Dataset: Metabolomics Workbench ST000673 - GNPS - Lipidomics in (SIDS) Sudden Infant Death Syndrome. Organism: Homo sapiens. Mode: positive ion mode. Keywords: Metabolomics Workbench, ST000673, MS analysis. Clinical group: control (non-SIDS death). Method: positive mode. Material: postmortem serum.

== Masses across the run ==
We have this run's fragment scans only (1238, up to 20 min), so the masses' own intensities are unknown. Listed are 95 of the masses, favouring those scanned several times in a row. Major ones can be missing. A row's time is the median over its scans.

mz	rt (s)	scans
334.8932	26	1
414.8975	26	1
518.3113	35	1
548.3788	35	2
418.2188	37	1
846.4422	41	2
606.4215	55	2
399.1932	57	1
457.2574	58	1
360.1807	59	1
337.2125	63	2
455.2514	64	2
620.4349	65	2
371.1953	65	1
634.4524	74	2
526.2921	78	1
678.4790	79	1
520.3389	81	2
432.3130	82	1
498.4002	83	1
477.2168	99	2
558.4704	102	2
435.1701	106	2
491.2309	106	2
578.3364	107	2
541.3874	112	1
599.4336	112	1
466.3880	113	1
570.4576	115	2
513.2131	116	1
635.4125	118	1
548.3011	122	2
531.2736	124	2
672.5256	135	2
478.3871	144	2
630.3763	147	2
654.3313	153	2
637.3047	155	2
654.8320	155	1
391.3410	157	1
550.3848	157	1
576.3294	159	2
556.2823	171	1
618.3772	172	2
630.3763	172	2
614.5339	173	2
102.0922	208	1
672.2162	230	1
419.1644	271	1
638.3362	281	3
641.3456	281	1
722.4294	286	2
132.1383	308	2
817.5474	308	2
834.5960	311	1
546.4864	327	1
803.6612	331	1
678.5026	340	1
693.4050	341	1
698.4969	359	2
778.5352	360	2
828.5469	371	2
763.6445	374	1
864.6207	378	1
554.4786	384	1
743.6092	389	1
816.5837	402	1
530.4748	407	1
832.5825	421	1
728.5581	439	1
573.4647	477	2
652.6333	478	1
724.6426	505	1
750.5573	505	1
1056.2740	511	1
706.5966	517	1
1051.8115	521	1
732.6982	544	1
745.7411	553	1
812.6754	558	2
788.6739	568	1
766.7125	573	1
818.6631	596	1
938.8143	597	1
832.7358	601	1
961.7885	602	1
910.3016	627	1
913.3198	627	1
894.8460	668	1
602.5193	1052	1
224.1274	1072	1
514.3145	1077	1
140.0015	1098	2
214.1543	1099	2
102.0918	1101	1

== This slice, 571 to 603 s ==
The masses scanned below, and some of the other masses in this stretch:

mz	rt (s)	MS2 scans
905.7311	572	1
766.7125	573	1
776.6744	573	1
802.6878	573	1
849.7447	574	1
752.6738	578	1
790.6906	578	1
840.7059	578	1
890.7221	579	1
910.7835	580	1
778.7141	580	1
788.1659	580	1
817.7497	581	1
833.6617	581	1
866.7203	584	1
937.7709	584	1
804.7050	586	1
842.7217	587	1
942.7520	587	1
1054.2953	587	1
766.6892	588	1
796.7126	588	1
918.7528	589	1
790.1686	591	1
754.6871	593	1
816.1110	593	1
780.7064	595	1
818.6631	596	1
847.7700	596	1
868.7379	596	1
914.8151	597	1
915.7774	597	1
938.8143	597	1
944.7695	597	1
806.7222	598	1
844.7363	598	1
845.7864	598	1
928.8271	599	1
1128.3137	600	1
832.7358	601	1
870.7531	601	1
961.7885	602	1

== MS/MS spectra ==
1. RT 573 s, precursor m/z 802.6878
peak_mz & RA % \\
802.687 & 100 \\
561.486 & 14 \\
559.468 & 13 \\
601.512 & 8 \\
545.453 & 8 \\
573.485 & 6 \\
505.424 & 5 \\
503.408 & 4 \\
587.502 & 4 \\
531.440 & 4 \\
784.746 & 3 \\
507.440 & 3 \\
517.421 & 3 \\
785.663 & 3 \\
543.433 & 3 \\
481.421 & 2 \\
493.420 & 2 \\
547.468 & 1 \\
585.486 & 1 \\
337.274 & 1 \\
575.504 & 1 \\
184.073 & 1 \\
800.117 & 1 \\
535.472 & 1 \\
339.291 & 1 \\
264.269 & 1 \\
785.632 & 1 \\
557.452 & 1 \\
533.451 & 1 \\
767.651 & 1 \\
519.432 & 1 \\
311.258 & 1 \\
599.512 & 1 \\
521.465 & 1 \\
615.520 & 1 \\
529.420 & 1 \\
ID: Lipid: TG 47:4 (C50H88O6, [M+NH4]+).
Assigned peaks:
- 802.687 = precursor
- 785.663 = C50H89O6+ loss of NH3
- 767.651 = C50H87O5+ loss of H2O + NH3
- 587.502 = C38H67O4+
- 585.486 = C38H65O4+
- 575.504 = C37H67O4+
- 573.485 = C37H65O4+
- 561.486 = C36H65O4+
- 545.453 = C35H61O4+
- 535.472 = C34H63O4+
- 531.440 = C34H59O4+
- 507.440 = C32H59O4+
- 505.424 = C32H57O4+
- 503.408 = C32H55O4+
- 339.291 = C21H39O3+
- 337.274 = C21H37O3+
- 311.258 = C19H35O3+
- 264.269 = C18H34N+

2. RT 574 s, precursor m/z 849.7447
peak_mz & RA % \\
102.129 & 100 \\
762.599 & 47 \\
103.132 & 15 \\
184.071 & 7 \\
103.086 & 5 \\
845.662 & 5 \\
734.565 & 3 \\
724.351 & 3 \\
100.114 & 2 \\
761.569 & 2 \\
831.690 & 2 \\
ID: Small ions: 103.086 C4H11N2O+, 102.129 C6H16N+.

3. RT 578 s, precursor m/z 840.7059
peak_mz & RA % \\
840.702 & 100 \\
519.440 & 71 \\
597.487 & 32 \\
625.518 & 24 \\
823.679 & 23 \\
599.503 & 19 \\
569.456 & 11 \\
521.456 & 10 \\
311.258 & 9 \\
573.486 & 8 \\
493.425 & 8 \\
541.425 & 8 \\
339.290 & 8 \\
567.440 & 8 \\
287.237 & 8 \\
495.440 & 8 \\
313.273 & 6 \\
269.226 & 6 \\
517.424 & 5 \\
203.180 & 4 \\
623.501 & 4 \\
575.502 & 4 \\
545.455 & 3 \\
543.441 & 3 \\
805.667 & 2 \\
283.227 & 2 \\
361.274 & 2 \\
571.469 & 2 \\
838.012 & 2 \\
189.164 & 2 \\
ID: [M+NH4]+ of TG 50:6, C53H90O6 (rule-based lipid annotation).
Assigned peaks:
- 840.702 = precursor
- 823.679 = C53H91O6+ loss of NH3
- 625.518 = C41H69O4+
- 623.501 = C41H67O4+
- 599.503 = C39H67O4+
- 597.487 = C39H65O4+
- 575.502 = C37H67O4+
- 573.486 = C37H65O4+
- 569.456 = C37H61O4+
- 567.440 = C37H59O4+
- 545.455 = C35H61O4+
- 541.425 = C35H57O4+
- 521.456 = C33H61O4+
- 519.440 = C33H59O4+
- 517.424 = C33H57O4+
- 495.440 = C31H59O4+
- 493.425 = C31H57O4+
- 339.290 = C21H39O3+
- 313.273 = C19H37O3+
- 311.258 = C19H35O3+
- 287.237 = C20H31O+
- 269.226 = C20H29+
- 203.180 = C15H23+

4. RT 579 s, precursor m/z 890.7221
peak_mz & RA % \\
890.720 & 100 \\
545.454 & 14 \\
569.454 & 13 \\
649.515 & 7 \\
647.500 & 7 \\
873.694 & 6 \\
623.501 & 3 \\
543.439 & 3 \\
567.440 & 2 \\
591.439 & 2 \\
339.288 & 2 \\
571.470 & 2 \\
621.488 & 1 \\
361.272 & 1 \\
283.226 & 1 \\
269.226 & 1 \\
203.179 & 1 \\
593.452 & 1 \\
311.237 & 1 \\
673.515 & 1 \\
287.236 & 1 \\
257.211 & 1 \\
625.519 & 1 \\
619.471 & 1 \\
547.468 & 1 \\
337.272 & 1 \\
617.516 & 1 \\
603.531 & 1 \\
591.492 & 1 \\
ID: triacylglycerol; TG 54:9; C57H92O6; [M+NH4]+.
Assigned peaks:
- 890.720 = precursor
- 873.694 = C57H93O6+ loss of NH3
- 673.515 = C45H69O4+
- 649.515 = C43H69O4+
- 647.500 = C43H67O4+
- 625.519 = C41H69O4+
- 623.501 = C41H67O4+
- 621.488 = C41H65O4+
- 619.471 = C41H63O4+
- 617.516 = C39H69O5+
- 591.439 = C39H59O4+
- 571.470 = C37H63O4+
- 569.454 = C37H61O4+
- 567.440 = C37H59O4+
- 545.454 = C35H61O4+
- 543.439 = C35H59O4+
- 361.272 = C23H37O3+
- 339.288 = C21H39O3+
- 337.272 = C21H37O3+
- 311.237 = C22H31O+
- 287.236 = C20H31O+
- 283.226 = C17H31O3+
- 269.226 = C20H29+
- 257.211 = C15H29O3+
- 203.179 = C15H23+

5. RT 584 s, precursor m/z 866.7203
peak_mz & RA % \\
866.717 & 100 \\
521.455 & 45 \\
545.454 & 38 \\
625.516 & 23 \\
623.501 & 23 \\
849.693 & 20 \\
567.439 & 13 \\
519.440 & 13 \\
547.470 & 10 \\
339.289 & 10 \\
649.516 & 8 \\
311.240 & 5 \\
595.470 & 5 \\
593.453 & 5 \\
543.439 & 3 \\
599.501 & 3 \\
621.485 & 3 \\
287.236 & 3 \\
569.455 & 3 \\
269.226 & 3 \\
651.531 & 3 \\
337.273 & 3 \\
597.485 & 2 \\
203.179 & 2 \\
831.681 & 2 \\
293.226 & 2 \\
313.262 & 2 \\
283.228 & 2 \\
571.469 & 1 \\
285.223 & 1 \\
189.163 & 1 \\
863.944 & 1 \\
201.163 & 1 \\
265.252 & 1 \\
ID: Level 3: TG 52:7 | C55H92O6 | [M+NH4]+.
Assigned peaks:
- 866.717 = precursor
- 849.693 = C55H93O6+ loss of NH3
- 831.681 = C55H91O5+ loss of H2O + NH3
- 651.531 = C43H71O4+
- 649.516 = C43H69O4+
- 625.516 = C41H69O4+
- 623.501 = C41H67O4+
- 621.485 = C41H65O4+
- 599.501 = C39H67O4+
- 597.485 = C39H65O4+
- 595.470 = C39H63O4+
- 593.453 = C39H61O4+
- 569.455 = C37H61O4+
- 567.439 = C37H59O4+
- 547.470 = C35H63O4+
- 545.454 = C35H61O4+
- 543.439 = C35H59O4+
- 521.455 = C33H61O4+
- 519.440 = C33H59O4+
- 339.289 = C21H39O3+
- 337.273 = C21H37O3+
- 293.226 = C22H29+
- 287.236 = C20H31O+
- 269.226 = C20H29+
- 203.179 = C15H23+

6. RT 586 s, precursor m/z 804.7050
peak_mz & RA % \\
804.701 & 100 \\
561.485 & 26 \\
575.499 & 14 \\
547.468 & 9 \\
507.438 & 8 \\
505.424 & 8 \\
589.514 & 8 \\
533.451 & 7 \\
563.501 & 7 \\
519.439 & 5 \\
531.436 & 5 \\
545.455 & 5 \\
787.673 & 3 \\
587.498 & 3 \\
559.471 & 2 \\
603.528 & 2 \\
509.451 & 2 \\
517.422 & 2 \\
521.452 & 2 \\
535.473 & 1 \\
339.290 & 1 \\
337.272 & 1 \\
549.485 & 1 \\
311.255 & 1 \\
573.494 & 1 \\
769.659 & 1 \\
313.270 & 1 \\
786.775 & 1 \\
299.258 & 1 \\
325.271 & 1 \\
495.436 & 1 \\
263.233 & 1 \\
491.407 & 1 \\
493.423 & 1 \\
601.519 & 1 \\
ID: [M+NH4]+ of TG 47:3, C50H90O6 (rule-based lipid annotation).
Assigned peaks:
- 804.701 = precursor
- 563.501 = C36H67O4+
- 561.485 = C36H65O4+
- 559.471 = C36H63O4+
- 545.455 = C35H61O4+
- 535.473 = C34H63O4+
- 519.439 = C33H59O4+
- 507.438 = C32H59O4+
- 505.424 = C32H57O4+
- 339.290 = C21H39O3+
- 337.272 = C21H37O3+

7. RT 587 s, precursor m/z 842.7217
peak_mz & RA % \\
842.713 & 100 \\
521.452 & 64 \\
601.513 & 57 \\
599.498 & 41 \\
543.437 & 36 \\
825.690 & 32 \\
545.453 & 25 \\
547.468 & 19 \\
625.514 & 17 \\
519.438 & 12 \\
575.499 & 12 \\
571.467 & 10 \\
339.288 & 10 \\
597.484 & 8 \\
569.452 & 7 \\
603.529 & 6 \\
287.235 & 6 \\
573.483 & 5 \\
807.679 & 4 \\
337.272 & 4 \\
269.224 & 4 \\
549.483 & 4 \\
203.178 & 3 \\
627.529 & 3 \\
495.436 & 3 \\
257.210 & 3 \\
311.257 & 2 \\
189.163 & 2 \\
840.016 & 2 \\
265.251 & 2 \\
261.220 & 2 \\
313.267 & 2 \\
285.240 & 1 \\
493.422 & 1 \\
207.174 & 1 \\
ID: Level 3: TG 50:5 | C53H92O6 | [M+NH4]+.
Assigned peaks:
- 842.713 = precursor
- 519.438 = C33H59O4+
- 339.288 = C21H39O3+
- 337.272 = C21H37O3+
- 287.235 = C20H31O+
- 257.210 = C15H29O3+
- 203.178 = C15H23+

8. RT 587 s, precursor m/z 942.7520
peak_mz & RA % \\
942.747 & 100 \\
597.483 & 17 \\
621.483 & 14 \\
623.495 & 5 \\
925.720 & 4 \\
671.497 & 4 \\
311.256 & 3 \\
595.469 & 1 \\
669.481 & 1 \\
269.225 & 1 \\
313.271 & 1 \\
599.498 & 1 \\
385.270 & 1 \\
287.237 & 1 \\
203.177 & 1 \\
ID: Composition C61H100NO6+; not identified further. A better scan would help confirm this.

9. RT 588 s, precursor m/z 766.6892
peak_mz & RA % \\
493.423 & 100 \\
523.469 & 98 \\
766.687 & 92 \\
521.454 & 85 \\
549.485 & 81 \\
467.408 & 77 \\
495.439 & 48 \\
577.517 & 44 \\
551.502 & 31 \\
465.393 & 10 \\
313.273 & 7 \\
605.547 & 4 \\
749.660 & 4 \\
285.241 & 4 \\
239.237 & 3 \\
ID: Level 3: TG 44:1 | C47H88O6 | [M+NH4]+.
Assigned peaks:
- 766.687 = precursor
- 605.547 = C39H73O4+
- 577.517 = C37H69O4+
- 551.502 = C35H67O4+
- 549.485 = C35H65O4+
- 523.469 = C33H63O4+
- 521.454 = C33H61O4+
- 495.439 = C31H59O4+
- 493.423 = C31H57O4+
- 467.408 = C29H55O4+
- 465.393 = C29H53O4+
- 313.273 = C19H37O3+

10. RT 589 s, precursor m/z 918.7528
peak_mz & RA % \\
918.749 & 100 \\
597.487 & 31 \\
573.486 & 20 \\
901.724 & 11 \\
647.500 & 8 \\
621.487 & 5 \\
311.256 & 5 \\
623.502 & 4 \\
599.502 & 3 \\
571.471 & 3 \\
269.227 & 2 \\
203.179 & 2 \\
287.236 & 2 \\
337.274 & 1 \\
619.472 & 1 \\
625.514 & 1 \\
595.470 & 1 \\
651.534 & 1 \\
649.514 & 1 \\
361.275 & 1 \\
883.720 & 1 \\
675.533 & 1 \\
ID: Lipid: TG 56:9 (C59H96O6, [M+NH4]+). Only the total of carbons and double bonds is known.
Assigned peaks:
- 918.749 = precursor
- 901.724 = C59H97O6+ loss of NH3
- 647.500 = C43H67O4+
- 623.502 = C41H67O4+
- 621.487 = C41H65O4+
- 599.502 = C39H67O4+
- 597.487 = C39H65O4+
- 573.486 = C37H65O4+
- 571.471 = C37H63O4+
- 311.256 = C19H35O3+
- 287.236 = C20H31O+
- 269.227 = C20H29+
- 203.179 = C15H23+

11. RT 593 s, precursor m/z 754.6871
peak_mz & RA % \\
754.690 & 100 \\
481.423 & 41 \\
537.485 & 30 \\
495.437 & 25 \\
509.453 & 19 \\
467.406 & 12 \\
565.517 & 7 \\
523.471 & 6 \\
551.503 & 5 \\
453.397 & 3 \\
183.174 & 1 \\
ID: triacylglycerol; TG 43:0; C46H88O6; [M+NH4]+.
Assigned peaks:
- 754.690 = precursor
- 565.517 = C36H69O4+
- 551.503 = C35H67O4+
- 537.485 = C34H65O4+
- 523.471 = C33H63O4+
- 509.453 = C32H61O4+
- 481.423 = C30H57O4+
- 467.406 = C29H55O4+

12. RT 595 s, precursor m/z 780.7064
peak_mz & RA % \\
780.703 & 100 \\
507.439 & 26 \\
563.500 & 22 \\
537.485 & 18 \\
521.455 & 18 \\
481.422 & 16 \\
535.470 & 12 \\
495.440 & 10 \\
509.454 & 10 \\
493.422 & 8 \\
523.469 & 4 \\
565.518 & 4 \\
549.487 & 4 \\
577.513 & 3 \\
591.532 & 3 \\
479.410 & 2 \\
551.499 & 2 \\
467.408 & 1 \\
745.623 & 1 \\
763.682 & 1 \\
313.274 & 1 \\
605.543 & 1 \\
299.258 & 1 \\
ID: [M+NH4]+ of TG 45:1, C48H90O6 (rule-based lipid annotation).
Assigned peaks:
- 780.703 = precursor
- 591.532 = C38H71O4+
- 565.518 = C36H69O4+
- 563.500 = C36H67O4+
- 549.487 = C35H65O4+
- 537.485 = C34H65O4+
- 535.470 = C34H63O4+
- 523.469 = C33H63O4+
- 521.455 = C33H61O4+
- 509.454 = C32H61O4+
- 507.439 = C32H59O4+
- 495.440 = C31H59O4+
- 493.422 = C31H57O4+
- 481.422 = C30H57O4+
- 479.410 = C30H55O4+

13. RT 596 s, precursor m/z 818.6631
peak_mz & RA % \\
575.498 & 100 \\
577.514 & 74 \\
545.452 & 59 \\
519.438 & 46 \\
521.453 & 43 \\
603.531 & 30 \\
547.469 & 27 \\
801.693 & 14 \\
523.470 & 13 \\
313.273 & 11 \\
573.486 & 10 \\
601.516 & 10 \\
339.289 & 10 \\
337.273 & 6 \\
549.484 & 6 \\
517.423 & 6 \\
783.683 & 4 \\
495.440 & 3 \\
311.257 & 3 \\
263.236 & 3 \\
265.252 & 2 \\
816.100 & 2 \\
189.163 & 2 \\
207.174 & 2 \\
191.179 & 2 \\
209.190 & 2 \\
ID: Tentative composition C48H93KNO6+. Another ion of the same compound would help confirm this.

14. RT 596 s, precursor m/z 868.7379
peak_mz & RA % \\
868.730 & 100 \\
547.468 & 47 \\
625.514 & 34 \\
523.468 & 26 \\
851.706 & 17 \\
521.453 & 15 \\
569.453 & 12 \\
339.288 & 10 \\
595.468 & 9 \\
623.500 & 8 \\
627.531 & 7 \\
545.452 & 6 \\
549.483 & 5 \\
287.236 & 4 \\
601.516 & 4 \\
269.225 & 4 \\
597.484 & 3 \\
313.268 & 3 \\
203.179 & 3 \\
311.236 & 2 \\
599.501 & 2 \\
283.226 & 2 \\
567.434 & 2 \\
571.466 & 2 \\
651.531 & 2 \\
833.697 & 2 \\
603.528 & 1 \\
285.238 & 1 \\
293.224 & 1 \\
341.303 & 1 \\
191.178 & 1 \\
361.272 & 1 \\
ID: Level 3: TG 52:6 | C55H94O6 | [M+NH4]+.
Assigned peaks:
- 868.730 = precursor
- 627.531 = C41H71O4+
- 623.500 = C41H67O4+
- 601.516 = C39H69O4+
- 599.501 = C39H67O4+
- 597.484 = C39H65O4+
- 569.453 = C37H61O4+
- 521.453 = C33H61O4+
- 339.288 = C21H39O3+
- 311.236 = C22H31O+
- 287.236 = C20H31O+
- 283.226 = C17H31O3+
- 269.225 = C20H29+
- 203.179 = C15H23+

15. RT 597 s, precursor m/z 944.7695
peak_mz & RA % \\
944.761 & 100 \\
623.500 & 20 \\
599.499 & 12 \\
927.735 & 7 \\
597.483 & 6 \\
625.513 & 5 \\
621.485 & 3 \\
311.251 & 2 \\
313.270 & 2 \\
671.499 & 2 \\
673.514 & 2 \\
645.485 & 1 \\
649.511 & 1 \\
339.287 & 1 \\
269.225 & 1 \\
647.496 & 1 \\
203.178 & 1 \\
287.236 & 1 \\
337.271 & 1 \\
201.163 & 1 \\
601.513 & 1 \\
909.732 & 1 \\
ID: Precursor ion composition C61H102NO6+; no structure assigned.
Assigned peaks:
- 944.761 = precursor
- 645.485 = C43H65O4+
- 623.500 = C41H67O4+
- 621.485 = C41H65O4+
- 287.236 = C20H31O+
- 269.225 = C20H29+

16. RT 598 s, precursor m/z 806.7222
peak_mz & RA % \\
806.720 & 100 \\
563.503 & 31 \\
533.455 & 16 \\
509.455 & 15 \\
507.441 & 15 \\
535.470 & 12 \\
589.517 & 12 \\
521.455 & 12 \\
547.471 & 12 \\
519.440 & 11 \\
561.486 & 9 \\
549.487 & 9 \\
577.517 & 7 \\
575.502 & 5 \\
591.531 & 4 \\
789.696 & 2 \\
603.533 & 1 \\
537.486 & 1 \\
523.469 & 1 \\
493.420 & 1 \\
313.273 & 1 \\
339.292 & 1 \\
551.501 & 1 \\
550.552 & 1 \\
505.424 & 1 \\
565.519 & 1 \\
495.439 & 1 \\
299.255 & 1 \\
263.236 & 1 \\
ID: triacylglycerol; TG 47:2; C50H92O6; [M+NH4]+.
Assigned peaks:
- 806.720 = precursor
- 789.696 = C50H93O6+ loss of NH3
- 603.533 = C39H71O4+
- 591.531 = C38H71O4+
- 589.517 = C38H69O4+
- 577.517 = C37H69O4+
- 575.502 = C37H67O4+
- 563.503 = C36H67O4+
- 561.486 = C36H65O4+
- 549.487 = C35H65O4+
- 547.471 = C35H63O4+
- 537.486 = C34H65O4+
- 535.470 = C34H63O4+
- 533.455 = C34H61O4+
- 521.455 = C33H61O4+
- 519.440 = C33H59O4+
- 509.455 = C32H61O4+
- 507.441 = C32H59O4+

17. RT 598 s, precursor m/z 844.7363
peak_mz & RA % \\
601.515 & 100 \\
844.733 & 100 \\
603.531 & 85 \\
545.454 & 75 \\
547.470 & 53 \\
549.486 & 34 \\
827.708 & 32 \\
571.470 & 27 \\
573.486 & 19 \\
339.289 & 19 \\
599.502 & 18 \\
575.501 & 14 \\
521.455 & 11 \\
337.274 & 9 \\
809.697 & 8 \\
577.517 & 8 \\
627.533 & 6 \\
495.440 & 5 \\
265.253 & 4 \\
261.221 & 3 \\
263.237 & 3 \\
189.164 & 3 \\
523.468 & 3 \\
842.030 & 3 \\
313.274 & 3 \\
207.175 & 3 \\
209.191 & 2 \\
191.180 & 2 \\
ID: triacylglycerol; TG 50:4; C53H94O6; [M+NH4]+. Sum composition; the individual chains are not resolved.
Assigned peaks:
- 844.733 = precursor
- 827.708 = C53H95O6+ loss of NH3
- 809.697 = C53H93O5+ loss of H2O + NH3
- 627.533 = C41H71O4+
- 599.502 = C39H67O4+
- 577.517 = C37H69O4+
- 575.501 = C37H67O4+
- 573.486 = C37H65O4+
- 571.470 = C37H63O4+
- 549.486 = C35H65O4+
- 547.470 = C35H63O4+
- 545.454 = C35H61O4+
- 521.455 = C33H61O4+
- 495.440 = C31H59O4+
- 339.289 = C21H39O3+
- 337.274 = C21H37O3+
- 265.253 = C18H33O+

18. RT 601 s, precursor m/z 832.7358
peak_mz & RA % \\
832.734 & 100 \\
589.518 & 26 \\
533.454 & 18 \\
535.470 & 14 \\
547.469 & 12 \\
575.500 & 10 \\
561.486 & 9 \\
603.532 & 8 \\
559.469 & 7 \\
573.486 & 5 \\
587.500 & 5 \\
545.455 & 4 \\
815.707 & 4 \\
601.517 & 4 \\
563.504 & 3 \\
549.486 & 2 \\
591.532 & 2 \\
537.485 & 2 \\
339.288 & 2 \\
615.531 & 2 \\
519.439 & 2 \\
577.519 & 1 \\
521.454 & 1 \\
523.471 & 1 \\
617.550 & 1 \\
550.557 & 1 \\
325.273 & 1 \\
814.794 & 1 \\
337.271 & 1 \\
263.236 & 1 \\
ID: Lipid: TG 49:3 (C52H94O6, [M+NH4]+). Only the total of carbons and double bonds is known.
Assigned peaks:
- 832.734 = precursor
- 815.707 = C52H95O6+ loss of NH3
- 615.531 = C40H71O4+
- 603.532 = C39H71O4+
- 601.517 = C39H69O4+
- 591.532 = C38H71O4+
- 589.518 = C38H69O4+
- 587.500 = C38H67O4+
- 577.519 = C37H69O4+
- 575.500 = C37H67O4+
- 573.486 = C37H65O4+
- 563.504 = C36H67O4+
- 561.486 = C36H65O4+
- 559.469 = C36H63O4+
- 549.486 = C35H65O4+
- 547.469 = C35H63O4+
- 545.455 = C35H61O4+
- 537.485 = C34H65O4+
- 535.470 = C34H63O4+
- 533.454 = C34H61O4+
- 523.471 = C33H63O4+
- 521.454 = C33H61O4+
- 519.439 = C33H59O4+
- 339.288 = C21H39O3+

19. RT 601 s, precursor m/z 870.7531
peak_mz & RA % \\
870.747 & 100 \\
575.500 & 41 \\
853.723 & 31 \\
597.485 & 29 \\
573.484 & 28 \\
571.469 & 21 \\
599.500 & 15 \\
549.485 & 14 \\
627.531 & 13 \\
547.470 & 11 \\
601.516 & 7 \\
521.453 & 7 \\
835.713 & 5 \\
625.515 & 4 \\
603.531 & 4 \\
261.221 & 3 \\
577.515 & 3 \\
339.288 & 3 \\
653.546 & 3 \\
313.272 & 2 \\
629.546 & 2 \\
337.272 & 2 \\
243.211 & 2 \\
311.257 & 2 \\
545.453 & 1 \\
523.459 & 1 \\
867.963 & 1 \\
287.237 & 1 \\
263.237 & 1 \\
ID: triacylglycerol; TG 52:5; C55H96O6; [M+NH4]+.
Assigned peaks:
- 870.747 = precursor
- 853.723 = C55H97O6+ loss of NH3
- 835.713 = C55H95O5+ loss of H2O + NH3
- 629.546 = C41H73O4+
- 627.531 = C41H71O4+
- 625.515 = C41H69O4+
- 603.531 = C39H71O4+
- 601.516 = C39H69O4+
- 599.500 = C39H67O4+
- 597.485 = C39H65O4+
- 575.500 = C37H67O4+
- 573.484 = C37H65O4+
- 571.469 = C37H63O4+
- 549.485 = C35H65O4+
- 547.470 = C35H63O4+
- 521.453 = C33H61O4+
- 339.288 = C21H39O3+
- 337.272 = C21H37O3+
- 313.272 = C19H37O3+
- 261.221 = C18H29O+
- 243.211 = C18H27+

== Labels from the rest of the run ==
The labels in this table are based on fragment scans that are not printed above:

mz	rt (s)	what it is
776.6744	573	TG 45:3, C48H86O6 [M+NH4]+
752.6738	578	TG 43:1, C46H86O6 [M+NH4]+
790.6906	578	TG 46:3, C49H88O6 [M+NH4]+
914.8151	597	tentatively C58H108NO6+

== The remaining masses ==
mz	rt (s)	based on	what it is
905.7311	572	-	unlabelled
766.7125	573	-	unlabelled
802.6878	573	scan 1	TG 47:4, C50H88O6 [M+NH4]+
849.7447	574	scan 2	unlabelled
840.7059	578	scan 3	TG 50:6, C53H90O6 [M+NH4]+
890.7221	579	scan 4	TG 54:9, C57H92O6 [M+NH4]+
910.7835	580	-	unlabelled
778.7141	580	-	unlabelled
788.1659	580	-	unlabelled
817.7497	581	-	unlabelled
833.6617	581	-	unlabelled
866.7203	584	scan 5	TG 52:7, C55H92O6 [M+NH4]+
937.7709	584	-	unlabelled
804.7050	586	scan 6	TG 47:3, C50H90O6 [M+NH4]+
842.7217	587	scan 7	TG 50:5, C53H92O6 [M+NH4]+
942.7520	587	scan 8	probably C61H100NO6+
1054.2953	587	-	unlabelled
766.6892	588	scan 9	TG 44:1, C47H88O6 [M+NH4]+
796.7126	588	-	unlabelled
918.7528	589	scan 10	TG 56:9, C59H96O6 [M+NH4]+
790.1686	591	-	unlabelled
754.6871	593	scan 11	TG 43:0, C46H88O6 [M+NH4]+
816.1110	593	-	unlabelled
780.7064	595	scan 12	TG 45:1, C48H90O6 [M+NH4]+
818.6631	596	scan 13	tentatively C48H93KNO6+
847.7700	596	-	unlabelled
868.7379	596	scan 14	TG 52:6, C55H94O6 [M+NH4]+
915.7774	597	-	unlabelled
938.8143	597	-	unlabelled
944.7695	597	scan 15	C61H102NO6+
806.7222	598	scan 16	TG 47:2, C50H92O6 [M+NH4]+
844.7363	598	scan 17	TG 50:4, C53H94O6 [M+NH4]+
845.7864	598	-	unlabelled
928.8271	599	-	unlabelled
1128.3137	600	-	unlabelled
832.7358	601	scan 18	TG 49:3, C52H94O6 [M+NH4]+
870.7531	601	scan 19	TG 52:5, C55H96O6 [M+NH4]+
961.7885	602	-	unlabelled